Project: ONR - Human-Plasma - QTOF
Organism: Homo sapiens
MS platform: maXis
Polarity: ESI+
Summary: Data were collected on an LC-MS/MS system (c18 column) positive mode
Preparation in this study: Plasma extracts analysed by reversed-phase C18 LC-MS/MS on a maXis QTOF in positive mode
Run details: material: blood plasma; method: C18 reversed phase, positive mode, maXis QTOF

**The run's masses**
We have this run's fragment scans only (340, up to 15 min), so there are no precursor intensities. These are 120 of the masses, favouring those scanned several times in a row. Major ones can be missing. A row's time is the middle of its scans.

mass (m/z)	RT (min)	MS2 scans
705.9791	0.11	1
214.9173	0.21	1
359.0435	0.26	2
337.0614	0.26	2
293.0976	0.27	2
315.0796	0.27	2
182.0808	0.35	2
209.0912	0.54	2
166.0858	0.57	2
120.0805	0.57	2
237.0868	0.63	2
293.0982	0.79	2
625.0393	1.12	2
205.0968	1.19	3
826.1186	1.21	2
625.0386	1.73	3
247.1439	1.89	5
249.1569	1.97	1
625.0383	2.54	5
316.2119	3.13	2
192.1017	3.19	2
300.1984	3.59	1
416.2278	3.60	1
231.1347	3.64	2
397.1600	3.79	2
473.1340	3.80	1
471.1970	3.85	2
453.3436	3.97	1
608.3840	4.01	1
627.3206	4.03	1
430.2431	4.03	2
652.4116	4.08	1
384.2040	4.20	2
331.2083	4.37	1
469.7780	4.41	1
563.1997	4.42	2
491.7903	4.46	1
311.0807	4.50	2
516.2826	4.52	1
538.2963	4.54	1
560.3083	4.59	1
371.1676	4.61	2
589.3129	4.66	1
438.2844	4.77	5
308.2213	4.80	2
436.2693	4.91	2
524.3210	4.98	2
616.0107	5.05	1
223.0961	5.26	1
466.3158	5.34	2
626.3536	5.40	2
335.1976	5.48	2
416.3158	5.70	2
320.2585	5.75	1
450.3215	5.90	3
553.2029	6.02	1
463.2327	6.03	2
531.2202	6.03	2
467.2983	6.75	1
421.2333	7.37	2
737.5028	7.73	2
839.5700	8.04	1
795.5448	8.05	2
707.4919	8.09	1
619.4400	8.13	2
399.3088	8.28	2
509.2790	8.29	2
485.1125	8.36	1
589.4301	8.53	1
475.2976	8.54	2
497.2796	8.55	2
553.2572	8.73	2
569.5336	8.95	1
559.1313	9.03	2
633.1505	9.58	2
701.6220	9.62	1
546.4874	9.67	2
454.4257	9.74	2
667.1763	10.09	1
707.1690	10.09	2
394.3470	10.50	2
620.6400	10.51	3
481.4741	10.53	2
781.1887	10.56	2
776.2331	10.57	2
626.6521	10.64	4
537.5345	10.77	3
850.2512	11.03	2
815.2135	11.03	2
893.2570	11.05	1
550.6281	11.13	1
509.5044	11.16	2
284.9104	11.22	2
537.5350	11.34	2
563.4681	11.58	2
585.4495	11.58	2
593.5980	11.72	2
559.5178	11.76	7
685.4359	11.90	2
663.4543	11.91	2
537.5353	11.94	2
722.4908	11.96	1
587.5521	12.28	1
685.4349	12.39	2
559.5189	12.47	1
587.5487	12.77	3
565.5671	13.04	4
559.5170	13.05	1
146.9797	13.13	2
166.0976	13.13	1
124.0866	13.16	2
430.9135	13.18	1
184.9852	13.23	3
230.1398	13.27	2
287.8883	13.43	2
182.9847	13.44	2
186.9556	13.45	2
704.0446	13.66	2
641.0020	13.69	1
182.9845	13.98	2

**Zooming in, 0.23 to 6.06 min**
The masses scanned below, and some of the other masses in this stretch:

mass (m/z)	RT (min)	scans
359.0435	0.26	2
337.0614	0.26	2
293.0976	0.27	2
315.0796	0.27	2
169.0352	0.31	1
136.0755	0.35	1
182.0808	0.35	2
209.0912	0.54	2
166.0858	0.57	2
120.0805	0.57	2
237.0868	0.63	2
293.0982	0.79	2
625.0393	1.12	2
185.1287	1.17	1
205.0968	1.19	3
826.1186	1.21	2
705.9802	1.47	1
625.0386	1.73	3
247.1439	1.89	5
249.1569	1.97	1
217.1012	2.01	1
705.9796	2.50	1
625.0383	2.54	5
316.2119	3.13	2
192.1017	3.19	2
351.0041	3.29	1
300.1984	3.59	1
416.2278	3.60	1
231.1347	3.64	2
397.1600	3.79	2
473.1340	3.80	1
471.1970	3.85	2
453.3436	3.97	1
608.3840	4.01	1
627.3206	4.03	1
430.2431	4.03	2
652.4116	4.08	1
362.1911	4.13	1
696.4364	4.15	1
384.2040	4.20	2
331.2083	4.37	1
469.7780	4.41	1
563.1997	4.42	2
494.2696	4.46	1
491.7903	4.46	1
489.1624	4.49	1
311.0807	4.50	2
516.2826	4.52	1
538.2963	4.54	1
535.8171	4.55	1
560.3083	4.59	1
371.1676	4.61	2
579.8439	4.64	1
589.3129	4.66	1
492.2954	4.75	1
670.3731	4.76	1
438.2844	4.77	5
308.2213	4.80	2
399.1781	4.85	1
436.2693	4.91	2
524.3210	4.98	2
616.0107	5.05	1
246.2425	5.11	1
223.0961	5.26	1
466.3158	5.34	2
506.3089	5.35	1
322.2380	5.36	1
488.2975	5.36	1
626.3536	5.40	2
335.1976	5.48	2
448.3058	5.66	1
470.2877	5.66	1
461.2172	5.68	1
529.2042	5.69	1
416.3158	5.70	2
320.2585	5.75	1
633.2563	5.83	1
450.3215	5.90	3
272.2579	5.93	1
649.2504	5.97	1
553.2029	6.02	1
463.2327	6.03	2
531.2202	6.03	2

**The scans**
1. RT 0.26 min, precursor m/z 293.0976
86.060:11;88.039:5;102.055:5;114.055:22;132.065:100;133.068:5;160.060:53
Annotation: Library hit: EDTA; C10H16N2O8; [M+H]+; O=C(O)CN(CCN(CC(=O)O)CC(=O)O)CC(=O)O.
Peaks: m/z 86.060 C4H8NO+ | m/z 88.039 C3H6NO2+ | m/z 102.055 C4H8NO2+ | m/z 114.055 C5H8NO2+ | m/z 132.065 C5H10NO3+ | m/z 160.060 C6H10NO4+ (piece *CCN(CC(=O)O)CC(=O)O)

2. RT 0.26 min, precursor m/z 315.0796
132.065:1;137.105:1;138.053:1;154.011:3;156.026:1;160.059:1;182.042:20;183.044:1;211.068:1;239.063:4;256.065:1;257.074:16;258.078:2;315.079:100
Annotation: Appears at about the same time as scan 1, and together they fit one molecule, C10H16N2O8, as [M+H]+ there and [M+Na]+ here. Putatively EDTA (C10H16N2O8, [M+Na]+): C(=O)(O)CN(CCN(CC(=O)O)CC(=O)O)CC(=O)O. Class: Organic acids and derivatives > Carboxylic acids and derivatives.
Peaks: m/z 138.053 C5H9NNaO2+ | m/z 154.011 C4H5NNaO4+ | m/z 156.026 C4H7NNaO4+ | m/z 182.042 C6H9NNaO4+ | m/z 239.063 C8H12N2NaO5+ (loss of C2H4O3) | m/z 257.074 C8H14N2NaO6+ (loss of C2H2O2) | m/z 315.079 C10H16N2NaO8+ precursor

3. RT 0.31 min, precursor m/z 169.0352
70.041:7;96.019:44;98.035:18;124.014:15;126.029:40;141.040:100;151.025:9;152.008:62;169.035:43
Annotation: Putatively Uric acid (C5H4N4O3, [M+H]+): O=c1[nH]c(=O)c2[nH]c(=O)[nH]c2[nH]1. Belongs to Imidazopyrimidines.
Peaks: m/z 96.019 C3H2N3O+ (loss of C2H3NO2) | m/z 98.035 C3H4N3O+ (loss of C2HNO2) | m/z 124.014 C4H2N3O2+ (loss of CH3NO) | m/z 126.029 C4H4N3O2+ (loss of HNCO) | m/z 141.040 C4H5N4O2+ (loss of CO) | m/z 151.025 C5H3N4O2+ (loss of H2O) | m/z 169.035 C5H5N4O3+ precursor

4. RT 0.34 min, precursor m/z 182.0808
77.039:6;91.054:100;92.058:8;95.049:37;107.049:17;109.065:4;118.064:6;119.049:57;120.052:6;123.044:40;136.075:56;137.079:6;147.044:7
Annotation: Putatively Tyrosine (C9H11NO3, [M+H]+): NC(Cc1ccc(O)cc1)C(=O)O.
Peaks: m/z 77.039 C6H5+ phenyl | m/z 91.054 C7H7+ benzyl/tropylium | m/z 95.049 C6H7O+ (piece *c1ccc(O)cc1) | m/z 107.049 C7H7O+ hydroxybenzyl | m/z 109.065 C7H9O+ (piece *Cc1ccc(O)cc1) | m/z 118.064 C8H8N+ (loss of CH2O2 + H2O) | m/z 119.049 C8H7O+ (loss of CH5NO2) | m/z 123.044 C7H7O2+ (loss of C2H5NO) | m/z 136.075 C8H10NO+ tyrosine immonium | m/z 147.044 C9H7O2+ (loss of H2O + NH3)

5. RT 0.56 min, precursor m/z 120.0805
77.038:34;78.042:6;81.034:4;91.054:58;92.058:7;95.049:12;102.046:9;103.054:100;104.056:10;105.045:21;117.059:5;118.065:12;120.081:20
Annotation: Ion formula C8H10N+; adduct and structure open. May be an in-source fragment. (p = 1.00).
Peaks: m/z 77.038 C6H5+ (loss of C2H5N) | m/z 91.054 C7H7+ (loss of CH3N) | m/z 103.054 C8H7+ (loss of NH3) | m/z 120.081 C8H10N+ precursor

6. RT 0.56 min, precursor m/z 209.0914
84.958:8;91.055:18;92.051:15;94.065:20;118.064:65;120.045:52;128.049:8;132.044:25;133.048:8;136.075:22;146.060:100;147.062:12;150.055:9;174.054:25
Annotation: [M+H]+, C10H12N2O3, Nc1ccccc1C(=O)CC(N)C(=O)O, Kynurenine [level 2]. Belongs to Organic oxygen compounds > Organooxygen compounds.
Peaks: m/z 91.055 C7H7+ | m/z 94.065 C6H8N+ (piece *c1ccccc1N) | m/z 118.064 C8H8N+ (loss of C2H5NO3) | m/z 120.045 C7H6NO+ (piece *C(=O)c1ccccc1N) | m/z 128.049 C9H6N+ | m/z 132.044 C8H6NO+ (loss of C2H7NO2) | m/z 136.075 C8H10NO+ (piece *CC(=O)c1ccccc1N) | m/z 146.060 C9H8NO+ (loss of CH5NO2) | m/z 174.054 C10H8NO2+ (loss of H2O + NH3)

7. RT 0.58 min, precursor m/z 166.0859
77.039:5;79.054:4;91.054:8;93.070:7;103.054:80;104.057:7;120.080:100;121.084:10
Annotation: Putatively Phenylalanine (C9H11NO2, [M+H]+): NC(Cc1ccccc1)C(=O)O.
Peaks: m/z 79.054 C6H7+ (piece *c1ccccc1) | m/z 91.054 C7H7+ benzyl/tropylium | m/z 93.070 C7H9+ (piece *Cc1ccccc1) | m/z 103.054 C8H7+ (loss of CH5NO2) | m/z 120.080 C8H10N+ phenylalanine immonium

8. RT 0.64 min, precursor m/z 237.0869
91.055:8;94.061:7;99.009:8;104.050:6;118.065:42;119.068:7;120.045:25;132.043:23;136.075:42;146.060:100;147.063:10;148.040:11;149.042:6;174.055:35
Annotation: C11H12N2O4, [M+H]+: Formylkynurenine or an isomer (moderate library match). NC(CC(=O)c1ccccc1NC=O)C(=O)O. Compound class: Organic oxygen compounds > Organooxygen compounds.
Peaks: m/z 91.055 C7H7+ | m/z 104.050 C7H6N+ | m/z 118.065 C8H8N+ | m/z 132.043 C8H6NO+ | m/z 136.075 C8H10NO+ | m/z 146.060 C9H8NO+ (loss of C2H5NO3) | m/z 148.040 C8H6NO2+ (loss of C3H7NO2) | m/z 174.055 C10H8NO2+ (loss of CH5NO2)

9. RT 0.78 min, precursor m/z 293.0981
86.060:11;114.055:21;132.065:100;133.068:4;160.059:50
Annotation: Level 2: EDTA | C10H16N2O8 | [M+H]+ | O=C(O)CN(CCN(CC(=O)O)CC(=O)O)CC(=O)O. Compound class: Organic acids and derivatives > Carboxylic acids and derivatives.
Peaks: m/z 86.060 C4H8NO+ | m/z 114.055 C5H8NO2+ | m/z 132.065 C5H10NO3+ | m/z 160.059 C6H10NO4+ (piece *CCN(CC(=O)O)CC(=O)O)

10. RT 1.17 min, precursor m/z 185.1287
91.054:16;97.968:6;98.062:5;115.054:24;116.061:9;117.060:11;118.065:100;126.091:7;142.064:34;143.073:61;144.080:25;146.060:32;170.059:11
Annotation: Ion formula probably C9H17N2O2+. Some main peaks are unassigned, so the spectrum may be mixed.

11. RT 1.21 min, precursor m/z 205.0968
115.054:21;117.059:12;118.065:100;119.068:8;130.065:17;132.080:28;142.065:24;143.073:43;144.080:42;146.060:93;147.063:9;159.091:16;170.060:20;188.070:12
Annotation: C11H12N2O2, seen as [M+H]+. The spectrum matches Tryptophan, NC(Cc1c[nH]c2ccccc12)C(=O)O (MSI level 2).
Peaks: m/z 115.054 C9H7+ (loss of C2H6N2O2) | m/z 118.065 C8H8N+ (piece *c1c[nH]c2ccccc12) | m/z 130.065 C9H8N+ indolylmethyl (quinolinium) | m/z 132.080 C9H10N+ (piece *Cc1c[nH]c2ccccc12) | m/z 142.065 C10H8N+ (loss of CH5NO2) | m/z 143.073 C10H9N+• | m/z 144.080 C10H10N+ (loss of CH3NO2) | m/z 146.060 C9H8NO+ (loss of C2H5NO) | m/z 159.091 C10H11N2+ tryptophan immonium | m/z 170.060 C11H8NO+ (loss of H2O + NH3) | m/z 188.070 C11H10NO2+ (loss of NH3)

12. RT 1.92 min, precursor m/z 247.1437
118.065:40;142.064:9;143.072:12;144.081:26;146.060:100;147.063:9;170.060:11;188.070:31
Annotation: Ion formula C14H19N2O2+; adduct and structure open. (p = 1.00). Likely class: Carboxylic acids and derivatives.
Peaks: m/z 118.065 C8H8N+ | m/z 142.064 C10H8N+ | m/z 143.072 C10H9N+• | m/z 144.081 C10H10N+ | m/z 146.060 C9H8NO+ | m/z 170.060 C11H8NO+ | m/z 188.070 C11H10NO2+ (loss of C3H9N)

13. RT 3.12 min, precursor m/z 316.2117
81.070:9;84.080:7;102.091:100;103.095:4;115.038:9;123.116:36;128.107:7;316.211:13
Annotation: Ion C16H30NO5+, likely [M+H]+ of C16H29NO5; structure open. (p = 0.91).
Peaks: m/z 81.070 C6H9+ | m/z 84.080 C5H10N+ | m/z 102.091 C5H12NO+ | m/z 115.038 C5H7O3+ | m/z 123.116 C9H15+ | m/z 128.107 C7H14NO+ | m/z 316.211 C16H30NO5+ precursor
Candidates for C16H29NO5 [M+H]+, with the chance of each: COC(=O)CCC(=O)OCCN1C(C)(C)CC(O)CC1(C)C, p=11% | CC1(C)CC(OC(=O)CCCC(=O)O)CC(C)(C)N1CCO (in silico), p=3% | COC(=O)CCC(=O)OC1CC(C)(C)N(CCO)C(C)(C)C1 (in silico), p=3% | other, p=83%

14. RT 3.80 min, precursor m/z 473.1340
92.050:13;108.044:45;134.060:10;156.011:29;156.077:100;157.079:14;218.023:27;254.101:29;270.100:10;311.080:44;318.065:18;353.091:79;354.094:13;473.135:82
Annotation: Ion C18H25N4O9S+, likely [M+H]+ of C18H24N4O9S; structure open. (p = 1.00). Likely class: Benzene and substituted derivatives.
Peaks: m/z 92.050 C6H6N+ | m/z 108.044 C6H6NO+ | m/z 134.060 C8H8NO+ | m/z 156.011 C6H6NO2S+ | m/z 156.077 C6H10N3O2+ | m/z 254.101 C12H16NO5+ | m/z 270.100 C9H20NO6S+ | m/z 311.080 C12H15N4O4S+ | m/z 318.065 C12H16NO7S+ | m/z 353.091 C14H17N4O5S+ | m/z 473.135 C18H25N4O9S+ precursor
Candidates for C18H24N4O9S [M+H]+, with the chance of each: COc1cc(NS(=O)(=O)c2ccc(NC3OC(CO)C(O)C(O)C3O)cc2)nc(OC)n1 (in silico), p=18% | other, p=82%

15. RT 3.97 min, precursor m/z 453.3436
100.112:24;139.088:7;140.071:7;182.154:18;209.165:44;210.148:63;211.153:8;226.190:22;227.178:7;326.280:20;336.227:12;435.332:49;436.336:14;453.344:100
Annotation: Ion formula C24H45N4O4+; adduct and structure open. (p = 1.00).
Peaks: m/z 100.112 C6H14N+ | m/z 140.071 C7H10NO2+ | m/z 182.154 C11H20NO+ | m/z 209.165 C12H21N2O+ | m/z 210.148 C12H20NO2+ | m/z 226.190 C12H24N3O+ | m/z 227.178 C17H23+ | m/z 326.280 C18H36N3O2+ | m/z 336.227 C18H30N3O3+ | m/z 435.332 C24H43N4O3+ (loss of H2O) | m/z 453.344 C24H45N4O4+ precursor

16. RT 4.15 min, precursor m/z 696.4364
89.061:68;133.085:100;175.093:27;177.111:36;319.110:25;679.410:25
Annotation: Ion formula probably C30H66NO16+. A better scan would help confirm this.

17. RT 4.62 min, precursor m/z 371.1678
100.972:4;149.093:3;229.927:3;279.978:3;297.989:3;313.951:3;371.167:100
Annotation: Ion formula probably C16H28NaO8+. A better scan would help confirm this.

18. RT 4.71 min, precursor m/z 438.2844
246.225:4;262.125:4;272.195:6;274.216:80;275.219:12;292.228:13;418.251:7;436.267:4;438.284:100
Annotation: Ion formula probably C24H40NO6+. (p = 0.57).
Peaks: m/z 274.216 C18H28NO+ | m/z 292.228 C18H30NO2+ | m/z 438.284 C24H40NO6+ precursor

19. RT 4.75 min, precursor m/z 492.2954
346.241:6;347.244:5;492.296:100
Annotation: Ion formula probably C27H42NO7+. A better scan would help confirm this.

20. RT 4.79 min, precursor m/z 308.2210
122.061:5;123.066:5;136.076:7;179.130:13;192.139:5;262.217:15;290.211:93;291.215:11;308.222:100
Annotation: Ion C18H30NO3+, likely [M+H]+ of C18H29NO3; structure open. (p = 1.00). Likely class: Pyridines and derivatives.
Peaks: m/z 136.076 C8H10NO+ | m/z 179.130 C11H17NO+• | m/z 192.139 C12H18NO+ | m/z 262.217 C17H28NO+ (loss of CH2O2) | m/z 290.211 C18H28NO2+ (loss of H2O) | m/z 308.222 C18H30NO3+ precursor

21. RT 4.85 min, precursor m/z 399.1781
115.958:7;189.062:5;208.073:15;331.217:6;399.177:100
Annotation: Ion formula probably C21H28NaO6+. A better scan would help confirm this.

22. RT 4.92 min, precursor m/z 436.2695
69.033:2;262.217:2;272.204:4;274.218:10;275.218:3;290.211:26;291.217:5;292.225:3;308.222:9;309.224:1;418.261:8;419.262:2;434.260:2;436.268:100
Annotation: Ion formula C24H38NO6+; adduct and structure open. (p = 0.99).
Peaks: m/z 69.033 C4H5O+ | m/z 262.217 C17H28NO+ | m/z 290.211 C18H28NO2+ | m/z 308.222 C18H30NO3+ | m/z 436.268 C24H38NO6+ precursor

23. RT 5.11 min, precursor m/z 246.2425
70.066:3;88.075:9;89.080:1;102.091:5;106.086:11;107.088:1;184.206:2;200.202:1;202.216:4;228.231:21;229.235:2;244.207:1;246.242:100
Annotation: Ion formula C14H32NO2+; adduct and structure open. (p = 1.00).
Peaks: m/z 184.206 C12H26N+ (loss of C2H6O2) | m/z 202.216 C12H28NO+ (loss of C2H4O) | m/z 228.231 C14H30NO+ (loss of H2O) | m/z 246.242 C14H32NO2+ precursor

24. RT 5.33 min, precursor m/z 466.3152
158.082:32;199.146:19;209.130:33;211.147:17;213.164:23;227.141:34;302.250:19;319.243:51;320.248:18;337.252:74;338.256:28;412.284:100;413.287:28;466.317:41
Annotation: [M+H]+ of C26H43NO6. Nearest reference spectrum glycocholic acid, CC(CCC(O)=NCC(=O)O)C1CCC2C3C(O)CC4CC(O)CCC4(C)C3CC(O)C12C; the fit is partial, so an isomer is as likely. Ambiguous: glycohyocholic acid (CC(CCC(=O)NCC(=O)O)C1CCC2C3C(O)C(O)C4CC(O)CCC4(C)C3CCC12C) fits too.
Peaks: m/z 158.082 C7H12NO3+ | m/z 211.147 C16H19+ | m/z 213.164 C16H21+ | m/z 319.243 C24H31+ | m/z 337.252 C24H33O+ | m/z 412.284 C26H38NO3+ (loss of 3 H2O) | m/z 466.317 C26H44NO6+ precursor

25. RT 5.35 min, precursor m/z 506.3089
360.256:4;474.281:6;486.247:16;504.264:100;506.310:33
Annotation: Ion formula probably C26H45NNaO7+. This ion alone may not settle the call. Some main peaks are unassigned, so the spectrum may be mixed.

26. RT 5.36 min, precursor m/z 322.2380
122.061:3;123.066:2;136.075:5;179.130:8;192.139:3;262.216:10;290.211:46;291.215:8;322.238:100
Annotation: Ion C19H32NO3+, likely [M+H]+ of C19H31NO3; structure open. A better scan would help confirm this. (p = 0.90).
Peaks: m/z 122.061 C7H8NO+ | m/z 136.075 C8H10NO+ | m/z 179.130 C11H17NO+• | m/z 262.216 C17H28NO+ (loss of C2H4O2) | m/z 290.211 C18H28NO2+ (loss of CH4O) | m/z 322.238 C19H32NO3+ precursor

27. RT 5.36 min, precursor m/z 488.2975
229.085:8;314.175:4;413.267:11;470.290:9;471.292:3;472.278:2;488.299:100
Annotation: Appears at about the same time as scan 24, and together they fit one molecule, C26H43NO6, as [M+H]+ there and [M+Na]+ here. The ion is then C26H43NNaO6+.
Peaks: m/z 229.085 C14H13O3+ | m/z 472.278 C26H41NaO6+• | m/z 488.299 C26H43NNaO6+ precursor
Candidates for C26H43NO6 [M+Na]+, with the chance of each: CC(CCC(=O)NCC(=O)O)C1CCC2C3(O)CCC4CC(O)CCC4(C)C3CC(O)C12C, p=12% | CC(CCC(=O)NCC(=O)O)C1CCC2C3CC(O)C4CC(O)CCC4(C)C3CC(O)C12C, p=11% | other, p=77%

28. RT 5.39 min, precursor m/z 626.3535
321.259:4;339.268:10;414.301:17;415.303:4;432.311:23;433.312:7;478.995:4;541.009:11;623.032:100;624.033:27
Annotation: Ion C32H52NO11+, likely [M+H]+ of C32H51NO11; structure open. Some main peaks are unassigned, so the spectrum may be mixed.

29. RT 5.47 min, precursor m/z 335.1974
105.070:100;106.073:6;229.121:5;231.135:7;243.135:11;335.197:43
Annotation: Ion C19H23N6+, likely [M+H]+ of C19H22N6; structure open. (p = 0.98).
Peaks: m/z 105.070 C8H9+ | m/z 231.135 C11H15N6+ | m/z 243.135 C12H15N6+ (loss of C7H8) | m/z 335.197 C19H23N6+ precursor
Candidates for C19H22N6 [M+H]+, with the chance of each: 2-N,4-N-bis(2-phenylethyl)-1,3,5-triazine-2,4,6-triamine, Nc1nc(NCCc2ccccc2)nc(NCCc2ccccc2)n1, p=5% | Cc1ccccc1CNc1nc(N)nc(NCc2ccccc2C)n1 (in silico), p=5% | Cc1ccc(CNc2nc(N)nc(NCc3ccc(C)cc3)n2)cc1 (in silico), p=3% | other, p=87%

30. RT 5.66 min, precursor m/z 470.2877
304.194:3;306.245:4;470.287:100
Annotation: Ion formula C26H41NNaO5+; adduct and structure open. This ion alone may not settle the call.

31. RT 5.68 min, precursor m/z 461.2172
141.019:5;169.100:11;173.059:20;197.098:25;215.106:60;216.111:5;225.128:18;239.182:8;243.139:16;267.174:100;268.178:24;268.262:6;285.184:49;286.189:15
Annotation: Ion C25H33O8+, likely [M+H]+ of C25H32O8; structure open. (p = 0.85).
Peaks: m/z 141.019 C6H5O4+ | m/z 169.100 C13H13+ | m/z 173.059 C11H9O2+ | m/z 215.106 C14H15O2+ | m/z 225.128 C16H17O+ | m/z 267.174 C19H23O+ | m/z 285.184 C19H25O2+

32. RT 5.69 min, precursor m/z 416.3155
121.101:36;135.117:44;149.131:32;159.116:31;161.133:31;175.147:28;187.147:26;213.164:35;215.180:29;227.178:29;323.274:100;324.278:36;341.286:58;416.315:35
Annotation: [M+H-H2O]+ of C26H43NO4; probably Glycolithocholic acid, CC(CCC(=O)NCC(=O)O)C1CCC2C3CCC4CC(O)CCC4(C)C3CCC12C or a near isomer. (p = 0.88). Likely class: Steroids and steroid derivatives.
Peaks: m/z 121.101 C9H13+ | m/z 135.117 C10H15+ | m/z 159.116 C12H15+ | m/z 175.147 C13H19+ | m/z 187.147 C14H19+ | m/z 213.164 C16H21+ | m/z 215.180 C16H23+ | m/z 323.274 C24H35+ (loss of C2H7NO3) | m/z 416.315 C26H42NO3+ precursor
Candidates, with the chance of each: Glycolithocholic acid, CC(CCC(=O)NCC(=O)O)C1CCC2C3CCC4CC(O)CCC4(C)C3CCC12C as [M+H-H2O]+, p=31% | CC(CCC(=O)NCC(=O)O)C1CCC2C3CCC4CC=CCC4(C)C3CCC12C as [M+H]+ (in silico), p=3% | other, p=66%

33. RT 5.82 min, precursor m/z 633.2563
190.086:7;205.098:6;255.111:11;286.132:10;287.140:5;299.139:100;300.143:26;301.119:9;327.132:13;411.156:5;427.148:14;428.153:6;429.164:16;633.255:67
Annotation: Ion formula probably C33H37N4O9+. (p = 0.66).
Peaks: m/z 190.086 C11H12NO2+ | m/z 255.111 C12H17NO5+• | m/z 286.132 C16H18N2O3+• | m/z 287.140 C16H19N2O3+ | m/z 299.139 C17H19N2O3+ | m/z 301.119 C16H17N2O4+ | m/z 327.132 C18H19N2O4+ | m/z 411.156 C22H23N2O6+ | m/z 427.148 C22H23N2O7+ | m/z 429.164 C22H25N2O7+ | m/z 633.255 C33H37N4O9+ precursor

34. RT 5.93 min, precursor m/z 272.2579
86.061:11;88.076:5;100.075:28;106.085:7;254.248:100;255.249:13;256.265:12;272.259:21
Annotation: Ion C16H34NO2+, likely [M+H]+ of C16H33NO2; structure open. (p = 0.80).
Peaks: m/z 86.061 C4H8NO+ | m/z 88.076 C4H10NO+ | m/z 100.075 C5H10NO+ | m/z 106.085 C4H12NO2+ | m/z 254.248 C16H32NO+ (loss of H2O) | m/z 272.259 C16H34NO2+ precursor
Candidates for C16H33NO2 [M+H]+, with the chance of each: CCCCCCCCCCCCN1CCOC(O)C1 (in silico), p=11% | other, p=89%

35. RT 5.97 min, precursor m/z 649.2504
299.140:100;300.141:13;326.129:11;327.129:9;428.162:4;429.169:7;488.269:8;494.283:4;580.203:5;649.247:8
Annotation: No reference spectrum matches. Tentative formulas, best first: C36H38N2NaO8+, score 0.09.

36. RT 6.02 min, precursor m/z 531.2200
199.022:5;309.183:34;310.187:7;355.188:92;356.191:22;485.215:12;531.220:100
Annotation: Ion C26H36NaO10+, likely [M+Na]+ of C26H36O10; structure open. (p = 0.90).
Peaks: m/z 199.022 C6H8NaO6+ | m/z 309.183 C19H26NaO2+ | m/z 355.188 C20H28NaO4+ | m/z 485.215 C25H34NaO8+ (loss of CH2O2) | m/z 531.220 C26H36NaO10+ precursor

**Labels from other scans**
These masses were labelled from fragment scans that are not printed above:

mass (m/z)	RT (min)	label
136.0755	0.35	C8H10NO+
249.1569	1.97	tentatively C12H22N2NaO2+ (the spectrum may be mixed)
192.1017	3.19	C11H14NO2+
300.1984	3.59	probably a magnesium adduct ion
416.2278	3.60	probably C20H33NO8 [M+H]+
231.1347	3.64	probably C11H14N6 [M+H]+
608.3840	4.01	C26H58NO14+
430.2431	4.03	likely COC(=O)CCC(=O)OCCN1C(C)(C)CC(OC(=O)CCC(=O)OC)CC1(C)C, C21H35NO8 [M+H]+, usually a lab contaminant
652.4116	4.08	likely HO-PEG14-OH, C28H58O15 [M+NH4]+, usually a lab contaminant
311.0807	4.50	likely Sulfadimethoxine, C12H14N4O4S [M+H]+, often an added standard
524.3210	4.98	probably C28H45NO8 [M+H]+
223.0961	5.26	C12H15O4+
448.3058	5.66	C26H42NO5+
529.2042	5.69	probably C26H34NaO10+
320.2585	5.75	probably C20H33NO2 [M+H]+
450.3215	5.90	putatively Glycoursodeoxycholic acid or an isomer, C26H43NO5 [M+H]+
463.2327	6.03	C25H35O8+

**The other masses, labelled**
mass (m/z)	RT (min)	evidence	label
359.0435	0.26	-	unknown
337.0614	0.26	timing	probably [M+2Na-H]+ of the molecule that gives 293.0976 (putatively EDTA), usually a lab contaminant
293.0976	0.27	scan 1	putatively EDTA, C10H16N2O8 [M+H]+, usually a lab contaminant
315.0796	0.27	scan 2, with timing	probably [M+Na]+ of the molecule that gives 293.0976 (putatively EDTA), usually a lab contaminant
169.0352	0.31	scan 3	putatively Uric acid, C5H4N4O3 [M+H]+
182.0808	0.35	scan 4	putatively Tyrosine, C9H11NO3 [M+H]+
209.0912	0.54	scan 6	putatively Kynurenine, C10H12N2O3 [M+H]+
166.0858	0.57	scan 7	putatively Phenylalanine, C9H11NO2 [M+H]+
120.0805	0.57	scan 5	C8H10N+
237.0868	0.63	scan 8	tentatively Formylkynurenine or an isomer, C11H12N2O4 [M+H]+
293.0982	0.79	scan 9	putatively EDTA, C10H16N2O8 [M+H]+, usually a lab contaminant
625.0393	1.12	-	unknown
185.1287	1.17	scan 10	tentatively C9H17N2O2+ (the spectrum may be mixed)
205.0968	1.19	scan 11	putatively Tryptophan, C11H12N2O2 [M+H]+
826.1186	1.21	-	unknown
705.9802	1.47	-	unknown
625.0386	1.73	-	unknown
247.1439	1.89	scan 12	C14H19N2O2+
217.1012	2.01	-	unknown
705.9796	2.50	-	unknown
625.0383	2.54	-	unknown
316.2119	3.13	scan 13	probably C16H29NO5 [M+H]+
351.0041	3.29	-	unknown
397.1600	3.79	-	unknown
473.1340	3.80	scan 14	probably C18H24N4O9S [M+H]+
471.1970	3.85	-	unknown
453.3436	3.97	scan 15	C24H45N4O4+
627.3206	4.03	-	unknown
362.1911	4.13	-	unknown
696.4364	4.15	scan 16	tentatively C30H66NO16+
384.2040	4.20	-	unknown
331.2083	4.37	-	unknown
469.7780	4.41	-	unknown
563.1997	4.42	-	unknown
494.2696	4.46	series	likely an ethoxylated polymer, in a series with steps of C2H4O
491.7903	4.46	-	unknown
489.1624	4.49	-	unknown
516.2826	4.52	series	likely an ethoxylated polymer, in a series with steps of C2H4O
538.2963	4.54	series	likely an ethoxylated polymer, in a series with steps of C2H4O
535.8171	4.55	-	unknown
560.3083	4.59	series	likely an ethoxylated polymer, in a series with steps of C2H4O
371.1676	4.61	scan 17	tentatively C16H28NaO8+
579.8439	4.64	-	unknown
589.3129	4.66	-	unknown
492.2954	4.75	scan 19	tentatively C27H42NO7+
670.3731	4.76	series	likely an ethoxylated polymer, in a series with steps of C2H4O
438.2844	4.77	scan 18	tentatively C24H40NO6+
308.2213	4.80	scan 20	probably C18H29NO3 [M+H]+
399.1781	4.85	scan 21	tentatively C21H28NaO6+
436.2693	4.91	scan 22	C24H38NO6+
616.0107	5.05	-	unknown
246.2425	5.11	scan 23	C14H32NO2+
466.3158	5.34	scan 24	tentatively glycocholic acid or an isomer, C26H43NO6 [M+H]+
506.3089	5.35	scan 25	tentatively C26H45NNaO7+ (the spectrum may be mixed)
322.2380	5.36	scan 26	probably C19H31NO3 [M+H]+
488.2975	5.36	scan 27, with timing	probably [M+Na]+ of the molecule that gives 466.3158 (tentatively glycocholic acid or an isomer)
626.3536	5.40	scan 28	probably C32H51NO11 [M+H]+ (the spectrum may be mixed)
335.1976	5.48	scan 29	probably C19H22N6 [M+H]+
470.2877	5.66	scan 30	probably C26H41NNaO5+
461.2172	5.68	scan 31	probably C25H32O8 [M+H]+
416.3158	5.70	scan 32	likely Glycolithocholic acid or an isomer, C26H43NO4 [M+H-H2O]+
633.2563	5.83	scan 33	tentatively C33H37N4O9+
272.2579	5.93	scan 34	probably C16H33NO2 [M+H]+
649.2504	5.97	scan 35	unknown
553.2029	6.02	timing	probably [M+2Na-H]+ of the molecule that gives 531.2202 (C26H36O10)
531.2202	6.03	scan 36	probably C26H36O10 [M+Na]+

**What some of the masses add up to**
- At 0.27 min, 3 masses probably come from one molecule, putatively EDTA (C10H16N2O8), usually a lab contaminant: 293.0976 [M+H]+, 315.0796 [M+Na]+ and 337.0614 [M+2Na-H]+.
- At 5.34 min, 2 masses probably come from one molecule, tentatively glycocholic acid or an isomer (C26H43NO6): 466.3158 [M+H]+ and 488.2975 [M+Na]+.
- At 6.03 min, 2 masses probably come from one molecule, C26H36O10: 531.2202 [M+Na]+ and 553.2029 [M+2Na-H]+.